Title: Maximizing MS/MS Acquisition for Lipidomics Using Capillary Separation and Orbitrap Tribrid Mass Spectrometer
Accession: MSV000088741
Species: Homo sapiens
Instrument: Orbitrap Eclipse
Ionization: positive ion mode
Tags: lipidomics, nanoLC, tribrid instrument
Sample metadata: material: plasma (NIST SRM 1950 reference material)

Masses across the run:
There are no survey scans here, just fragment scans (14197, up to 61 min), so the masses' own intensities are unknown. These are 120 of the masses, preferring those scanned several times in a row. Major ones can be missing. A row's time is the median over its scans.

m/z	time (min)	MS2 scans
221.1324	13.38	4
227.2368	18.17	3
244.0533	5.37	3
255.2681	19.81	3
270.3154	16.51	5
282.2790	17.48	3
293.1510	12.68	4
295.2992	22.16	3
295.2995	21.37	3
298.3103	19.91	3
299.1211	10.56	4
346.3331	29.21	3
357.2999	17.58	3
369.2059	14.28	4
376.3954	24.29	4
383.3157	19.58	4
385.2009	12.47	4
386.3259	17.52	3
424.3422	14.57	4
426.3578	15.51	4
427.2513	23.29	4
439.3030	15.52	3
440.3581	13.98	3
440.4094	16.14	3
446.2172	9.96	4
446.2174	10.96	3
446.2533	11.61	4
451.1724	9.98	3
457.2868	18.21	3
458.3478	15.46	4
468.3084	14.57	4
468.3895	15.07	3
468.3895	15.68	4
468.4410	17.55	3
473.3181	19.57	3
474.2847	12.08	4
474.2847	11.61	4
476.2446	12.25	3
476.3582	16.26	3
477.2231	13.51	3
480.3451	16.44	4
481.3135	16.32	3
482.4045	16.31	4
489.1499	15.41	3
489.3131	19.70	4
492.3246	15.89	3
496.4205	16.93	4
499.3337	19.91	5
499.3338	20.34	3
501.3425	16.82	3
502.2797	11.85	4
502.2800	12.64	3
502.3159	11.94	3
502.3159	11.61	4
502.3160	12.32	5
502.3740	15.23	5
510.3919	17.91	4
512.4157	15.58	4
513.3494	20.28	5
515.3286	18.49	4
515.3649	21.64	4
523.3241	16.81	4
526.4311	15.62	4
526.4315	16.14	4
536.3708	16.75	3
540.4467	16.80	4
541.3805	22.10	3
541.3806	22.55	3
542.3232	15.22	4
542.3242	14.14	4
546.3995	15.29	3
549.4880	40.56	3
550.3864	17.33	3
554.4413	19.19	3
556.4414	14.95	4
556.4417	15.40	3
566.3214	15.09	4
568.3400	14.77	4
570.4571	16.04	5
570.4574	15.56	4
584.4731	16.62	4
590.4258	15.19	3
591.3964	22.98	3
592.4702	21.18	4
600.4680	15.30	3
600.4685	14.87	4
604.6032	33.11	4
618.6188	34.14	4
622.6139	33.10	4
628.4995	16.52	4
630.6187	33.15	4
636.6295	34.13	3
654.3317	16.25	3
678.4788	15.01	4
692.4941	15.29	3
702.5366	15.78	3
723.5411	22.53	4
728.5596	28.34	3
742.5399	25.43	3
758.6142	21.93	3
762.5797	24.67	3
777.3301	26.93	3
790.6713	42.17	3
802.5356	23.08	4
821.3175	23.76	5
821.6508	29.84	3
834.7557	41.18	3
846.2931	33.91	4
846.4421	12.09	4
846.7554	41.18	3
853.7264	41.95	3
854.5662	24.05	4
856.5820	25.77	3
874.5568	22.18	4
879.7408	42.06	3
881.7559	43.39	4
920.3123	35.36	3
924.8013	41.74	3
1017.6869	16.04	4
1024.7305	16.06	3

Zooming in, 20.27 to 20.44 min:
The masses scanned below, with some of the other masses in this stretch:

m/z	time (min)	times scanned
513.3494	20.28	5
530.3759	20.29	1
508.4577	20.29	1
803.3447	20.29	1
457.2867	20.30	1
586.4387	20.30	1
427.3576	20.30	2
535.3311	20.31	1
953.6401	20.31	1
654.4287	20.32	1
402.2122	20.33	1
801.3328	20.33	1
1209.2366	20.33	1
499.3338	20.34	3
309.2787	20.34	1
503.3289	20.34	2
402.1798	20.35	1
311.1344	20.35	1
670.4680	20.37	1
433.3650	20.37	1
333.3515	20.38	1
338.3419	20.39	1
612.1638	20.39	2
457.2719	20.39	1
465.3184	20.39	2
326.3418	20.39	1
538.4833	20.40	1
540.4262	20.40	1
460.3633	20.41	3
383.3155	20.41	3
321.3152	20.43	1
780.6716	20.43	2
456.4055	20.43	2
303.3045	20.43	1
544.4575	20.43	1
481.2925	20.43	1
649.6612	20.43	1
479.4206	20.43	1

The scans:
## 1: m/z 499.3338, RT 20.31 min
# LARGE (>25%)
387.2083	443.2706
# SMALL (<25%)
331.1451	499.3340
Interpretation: Best ion formula, uncertain: C31H48O3P+. Estimated probability 0.59. Likely class: Benzene and substituted derivatives.
Assigned peaks: m/z 331.1451 C19H24O3P+; m/z 387.2083 C23H32O3P+; m/z 443.2706 C27H40O3P+; m/z 499.3340 C31H48O3P+ precursor

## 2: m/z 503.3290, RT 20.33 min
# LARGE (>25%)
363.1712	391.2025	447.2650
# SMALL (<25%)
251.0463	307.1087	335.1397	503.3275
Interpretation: [M+H]+ of C30H47O4P; best candidate, uncertain: bis(2,4-ditert-butylphenyl) ethyl phosphate, CCOP(=O)(Oc1ccc(C(C)(C)C)cc1C(C)(C)C)Oc1ccc(C(C)(C)C)cc1C(C)(C)C. Estimated probability 0.65. Likely class: Organic phosphoric acids and derivatives.
Candidates for C30H47O4P [M+H]+, with the chance of each: bis(2,4-ditert-butylphenyl) ethyl phosphate, CCOP(=O)(Oc1ccc(C(C)(C)C)cc1C(C)(C)C)Oc1ccc(C(C)(C)C)cc1C(C)(C)C: 65%; something else: 35%
Assigned peaks: m/z 251.0463 C12H12O4P+; m/z 307.1087 C16H20O4P+; m/z 335.1397 C18H24O4P+; m/z 363.1712 C20H28O4P+; m/z 391.2025 C22H32O4P+; m/z 447.2650 C26H40O4P+; m/z 503.3275 C30H48O4P+ precursor

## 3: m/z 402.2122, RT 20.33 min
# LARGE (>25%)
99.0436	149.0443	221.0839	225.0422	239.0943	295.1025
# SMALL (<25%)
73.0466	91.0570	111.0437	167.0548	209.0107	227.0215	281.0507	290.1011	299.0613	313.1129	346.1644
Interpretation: Reads as siloxane background ion. Estimated probability 0.95.

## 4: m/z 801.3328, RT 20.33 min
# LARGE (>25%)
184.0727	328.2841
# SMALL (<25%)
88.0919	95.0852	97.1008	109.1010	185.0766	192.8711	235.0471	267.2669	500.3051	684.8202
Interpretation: By mass alone: 109.1010 C8H13+, 97.1008 C7H13+, 95.0852 C7H11+. No formula scored well. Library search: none.

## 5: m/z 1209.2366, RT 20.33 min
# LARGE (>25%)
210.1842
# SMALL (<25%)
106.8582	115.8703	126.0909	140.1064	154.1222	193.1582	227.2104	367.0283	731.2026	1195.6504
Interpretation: By mass alone: 154.1222 C9H16NO+, 140.1064 C8H14NO+, 126.0909 C7H12NO+. No formula scored well. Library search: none.

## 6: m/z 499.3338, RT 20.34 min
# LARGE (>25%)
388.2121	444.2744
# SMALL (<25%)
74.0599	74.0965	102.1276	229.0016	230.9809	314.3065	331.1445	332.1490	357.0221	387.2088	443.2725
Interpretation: By mass alone: 74.0965 C4H12N+, 74.0599 C3H8NO+. No formula scored well. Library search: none.

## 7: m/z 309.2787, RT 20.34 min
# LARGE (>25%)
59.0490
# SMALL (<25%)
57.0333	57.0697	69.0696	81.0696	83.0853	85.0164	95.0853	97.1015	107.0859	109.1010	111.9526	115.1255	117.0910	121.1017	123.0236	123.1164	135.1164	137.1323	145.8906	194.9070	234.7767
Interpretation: Composition C20H37O2+; not identified further. Estimated probability 0.99.
Assigned peaks: m/z 57.0333 C3H5O+; m/z 57.0697 C4H9+; m/z 59.0490 C3H7O+; m/z 69.0696 C5H9+; m/z 81.0696 C6H9+; m/z 83.0853 C6H11+; m/z 95.0853 C7H11+; m/z 97.1015 C7H13+; m/z 107.0859 C8H11+; m/z 109.1010 C8H13+; m/z 117.0910 C6H13O2+; m/z 121.1017 C9H13+; m/z 123.1164 C9H15+; m/z 135.1164 C10H15+; m/z 137.1323 C10H17+

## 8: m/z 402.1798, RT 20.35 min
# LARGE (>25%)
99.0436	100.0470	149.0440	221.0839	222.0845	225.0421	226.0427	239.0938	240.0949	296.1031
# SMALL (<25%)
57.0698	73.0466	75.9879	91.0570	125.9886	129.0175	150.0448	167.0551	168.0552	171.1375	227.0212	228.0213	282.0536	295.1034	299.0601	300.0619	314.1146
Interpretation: By mass alone: 171.1375 C10H19O2+, 168.0552 C10H6N3+, 149.0440 C5H9O5+, 99.0436 C5H7O2+, 57.0698 C4H9+. No formula scored well. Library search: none.

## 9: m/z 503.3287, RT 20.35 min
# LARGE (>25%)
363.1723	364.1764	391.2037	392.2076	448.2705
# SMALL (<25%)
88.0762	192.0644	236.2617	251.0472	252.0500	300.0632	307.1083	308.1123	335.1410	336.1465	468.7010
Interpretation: Likely formula C30H47O4P ([M+H]+, ion C30H48O4P+).

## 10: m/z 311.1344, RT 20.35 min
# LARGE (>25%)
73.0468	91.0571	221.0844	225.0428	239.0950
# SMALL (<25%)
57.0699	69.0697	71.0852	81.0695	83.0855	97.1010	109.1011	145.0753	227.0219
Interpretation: Reads as siloxane background ion. Estimated probability 0.95.

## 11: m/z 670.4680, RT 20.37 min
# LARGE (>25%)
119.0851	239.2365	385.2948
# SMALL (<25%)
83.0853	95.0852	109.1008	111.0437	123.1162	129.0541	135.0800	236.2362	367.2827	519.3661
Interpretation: Likely formula C40H60O7 ([M+NH4]+, ion C40H64NO7+). Estimated probability 0.79.
Assigned peaks: m/z 83.0853 C6H11+; m/z 95.0852 C7H11+; m/z 109.1008 C8H13+; m/z 111.0437 C6H7O2+; m/z 119.0851 C9H11+; m/z 123.1162 C9H15+; m/z 129.0541 C6H9O3+; m/z 135.0800 C9H11O+; m/z 236.2362 C16H30N+; m/z 239.2365 C16H31O+; m/z 367.2827 C22H39O4+; m/z 385.2948 C22H41O5+; m/z 519.3661 C31H51O6+

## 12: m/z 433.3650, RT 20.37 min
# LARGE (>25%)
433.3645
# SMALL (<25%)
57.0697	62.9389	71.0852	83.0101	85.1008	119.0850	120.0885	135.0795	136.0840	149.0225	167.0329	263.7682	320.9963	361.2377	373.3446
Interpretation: By mass alone: 119.0850 C9H11+, 85.1008 C6H13+, 71.0852 C5H11+, 57.0697 C4H9+. Candidate ion formulas, none certain: C26H50NaO3+, score 0.09. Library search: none.

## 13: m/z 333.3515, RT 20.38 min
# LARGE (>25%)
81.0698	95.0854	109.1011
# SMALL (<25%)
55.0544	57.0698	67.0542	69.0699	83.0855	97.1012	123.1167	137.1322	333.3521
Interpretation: Composition C24H45+; not identified further. Estimated probability 0.94.
Assigned peaks: m/z 55.0544 C4H7+; m/z 57.0698 C4H9+; m/z 67.0542 C5H7+; m/z 69.0699 C5H9+; m/z 81.0698 C6H9+; m/z 83.0855 C6H11+; m/z 95.0854 C7H11+; m/z 97.1012 C7H13+; m/z 109.1011 C8H13+; m/z 123.1167 C9H15+; m/z 137.1322 C10H17+; m/z 333.3521 C24H45+ precursor

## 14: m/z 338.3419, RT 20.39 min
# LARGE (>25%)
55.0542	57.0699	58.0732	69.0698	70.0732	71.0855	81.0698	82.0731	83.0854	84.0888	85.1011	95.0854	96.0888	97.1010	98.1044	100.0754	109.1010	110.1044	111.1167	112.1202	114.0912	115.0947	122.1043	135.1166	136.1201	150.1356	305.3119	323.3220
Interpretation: Composition C22H44NO+; not identified further. Estimated probability 1.00.
Assigned peaks: m/z 55.0542 C4H7+; m/z 57.0699 C4H9+; m/z 69.0698 C5H9+; m/z 71.0855 C5H11+; m/z 81.0698 C6H9+; m/z 83.0854 C6H11+; m/z 85.1011 C6H13+; m/z 95.0854 C7H11+; m/z 97.1010 C7H13+; m/z 100.0754 C5H10NO+; m/z 109.1010 C8H13+; m/z 111.1167 C8H15+; m/z 114.0912 C6H12NO+; m/z 135.1166 C10H15+

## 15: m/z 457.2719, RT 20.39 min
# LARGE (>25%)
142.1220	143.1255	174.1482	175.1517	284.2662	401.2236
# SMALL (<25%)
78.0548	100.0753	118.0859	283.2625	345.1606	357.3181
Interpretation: Composition C26H42KO4+; not identified further. Another ion of the same compound would help confirm this. Some main peaks are unassigned, so the spectrum may be mixed.

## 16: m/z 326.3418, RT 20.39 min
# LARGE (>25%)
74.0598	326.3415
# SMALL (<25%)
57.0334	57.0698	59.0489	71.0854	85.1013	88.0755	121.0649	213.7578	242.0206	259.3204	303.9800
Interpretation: Best ion formula, uncertain: C21H44NO+. This scan alone may not settle the call. Estimated probability 0.85.
Candidates for C21H43NO [M+H]+, with the chance of each: henicosanamide, CCCCCCCCCCCCCCCCCCCCC(N)=O: 10%; something else: 90%
Assigned peaks: m/z 57.0334 C3H5O+; m/z 57.0698 C4H9+; m/z 59.0489 C3H7O+; m/z 71.0854 C5H11+; m/z 74.0598 C3H8NO+; m/z 85.1013 C6H13+; m/z 88.0755 C4H10NO+; m/z 326.3415 C21H44NO+ precursor

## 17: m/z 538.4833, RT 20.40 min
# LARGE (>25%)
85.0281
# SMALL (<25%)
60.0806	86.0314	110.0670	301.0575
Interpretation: Composition C33H64NO4+; not identified further. Estimated probability 0.99. Likely class: Fatty Acyls.
Assigned peaks: m/z 60.0806 C3H10N+; m/z 85.0281 C4H5O2+

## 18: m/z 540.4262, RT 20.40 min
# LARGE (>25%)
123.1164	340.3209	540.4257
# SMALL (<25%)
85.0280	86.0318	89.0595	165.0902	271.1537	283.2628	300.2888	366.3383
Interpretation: Composition C31H58NO6+; not identified further. Estimated probability 0.99.
Assigned peaks: m/z 85.0280 C4H5O2+; m/z 123.1164 C9H15+; m/z 165.0902 C10H13O2+; m/z 271.1537 C14H23O5+; m/z 283.2628 C18H35O2+; m/z 300.2888 C18H38NO2+; m/z 340.3209 C21H42NO2+; m/z 540.4257 C31H58NO6+ precursor

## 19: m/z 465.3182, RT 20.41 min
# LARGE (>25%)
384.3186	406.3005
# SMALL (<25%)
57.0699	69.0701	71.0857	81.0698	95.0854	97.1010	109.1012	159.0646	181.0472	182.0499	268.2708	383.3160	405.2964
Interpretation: Composition C25H46NaO6+; not identified further. This scan alone may not settle the call.

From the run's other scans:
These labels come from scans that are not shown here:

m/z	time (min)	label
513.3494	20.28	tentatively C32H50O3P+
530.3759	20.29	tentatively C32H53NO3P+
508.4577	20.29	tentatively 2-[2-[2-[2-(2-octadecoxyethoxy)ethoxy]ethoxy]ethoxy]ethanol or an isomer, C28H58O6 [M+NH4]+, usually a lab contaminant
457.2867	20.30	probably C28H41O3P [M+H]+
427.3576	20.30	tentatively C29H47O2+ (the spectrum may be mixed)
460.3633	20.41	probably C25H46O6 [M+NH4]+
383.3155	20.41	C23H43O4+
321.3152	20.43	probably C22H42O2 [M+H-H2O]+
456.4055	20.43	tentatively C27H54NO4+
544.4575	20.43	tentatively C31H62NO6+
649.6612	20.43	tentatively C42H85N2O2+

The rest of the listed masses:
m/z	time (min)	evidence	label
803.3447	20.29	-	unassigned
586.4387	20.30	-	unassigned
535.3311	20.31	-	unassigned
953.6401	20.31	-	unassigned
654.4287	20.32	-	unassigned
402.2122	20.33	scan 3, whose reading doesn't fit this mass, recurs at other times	unassigned (perhaps background, or a peak's tail)
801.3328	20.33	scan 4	unassigned
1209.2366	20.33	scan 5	unassigned
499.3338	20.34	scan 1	tentatively C31H48O3P+
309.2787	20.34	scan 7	C20H37O2+
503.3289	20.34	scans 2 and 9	tentatively bis(2,4-ditert-butylphenyl) ethyl phosphate, C30H47O4P [M+H]+, usually a lab contaminant
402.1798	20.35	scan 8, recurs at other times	unassigned (perhaps background, or a peak's tail)
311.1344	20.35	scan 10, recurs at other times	probably a siloxane background ion (perhaps background, or a peak's tail)
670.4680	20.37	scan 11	probably C40H60O7 [M+NH4]+
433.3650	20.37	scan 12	unassigned
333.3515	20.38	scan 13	C24H45+
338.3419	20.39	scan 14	C22H44NO+
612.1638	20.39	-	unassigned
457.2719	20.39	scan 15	probably C26H42KO4+ (the spectrum may be mixed)
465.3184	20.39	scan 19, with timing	probably [M+Na]+ of the molecule that gives 460.3633 (C25H46O6)
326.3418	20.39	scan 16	tentatively C21H44NO+
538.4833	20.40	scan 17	C33H64NO4+
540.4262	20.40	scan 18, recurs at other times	C31H58NO6+ (perhaps background, or a peak's tail)
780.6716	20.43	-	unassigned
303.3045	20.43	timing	probably [M+H-2H2O]+ of the molecule that gives 321.3152 (C22H42O2)
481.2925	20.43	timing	probably [M+K]+ of the molecule that gives 460.3633 (C25H46O6)
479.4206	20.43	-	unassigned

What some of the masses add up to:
- At 20.41 min, 3 masses probably come from one molecule, C25H46O6: 460.3633 [M+NH4]+, 465.3184 [M+Na]+ and 481.2925 [M+K]+.
- At 20.43 min, 2 masses probably come from one molecule, C22H42O2: 321.3152 [M+H-H2O]+ and 303.3045 [M+H-2H2O]+.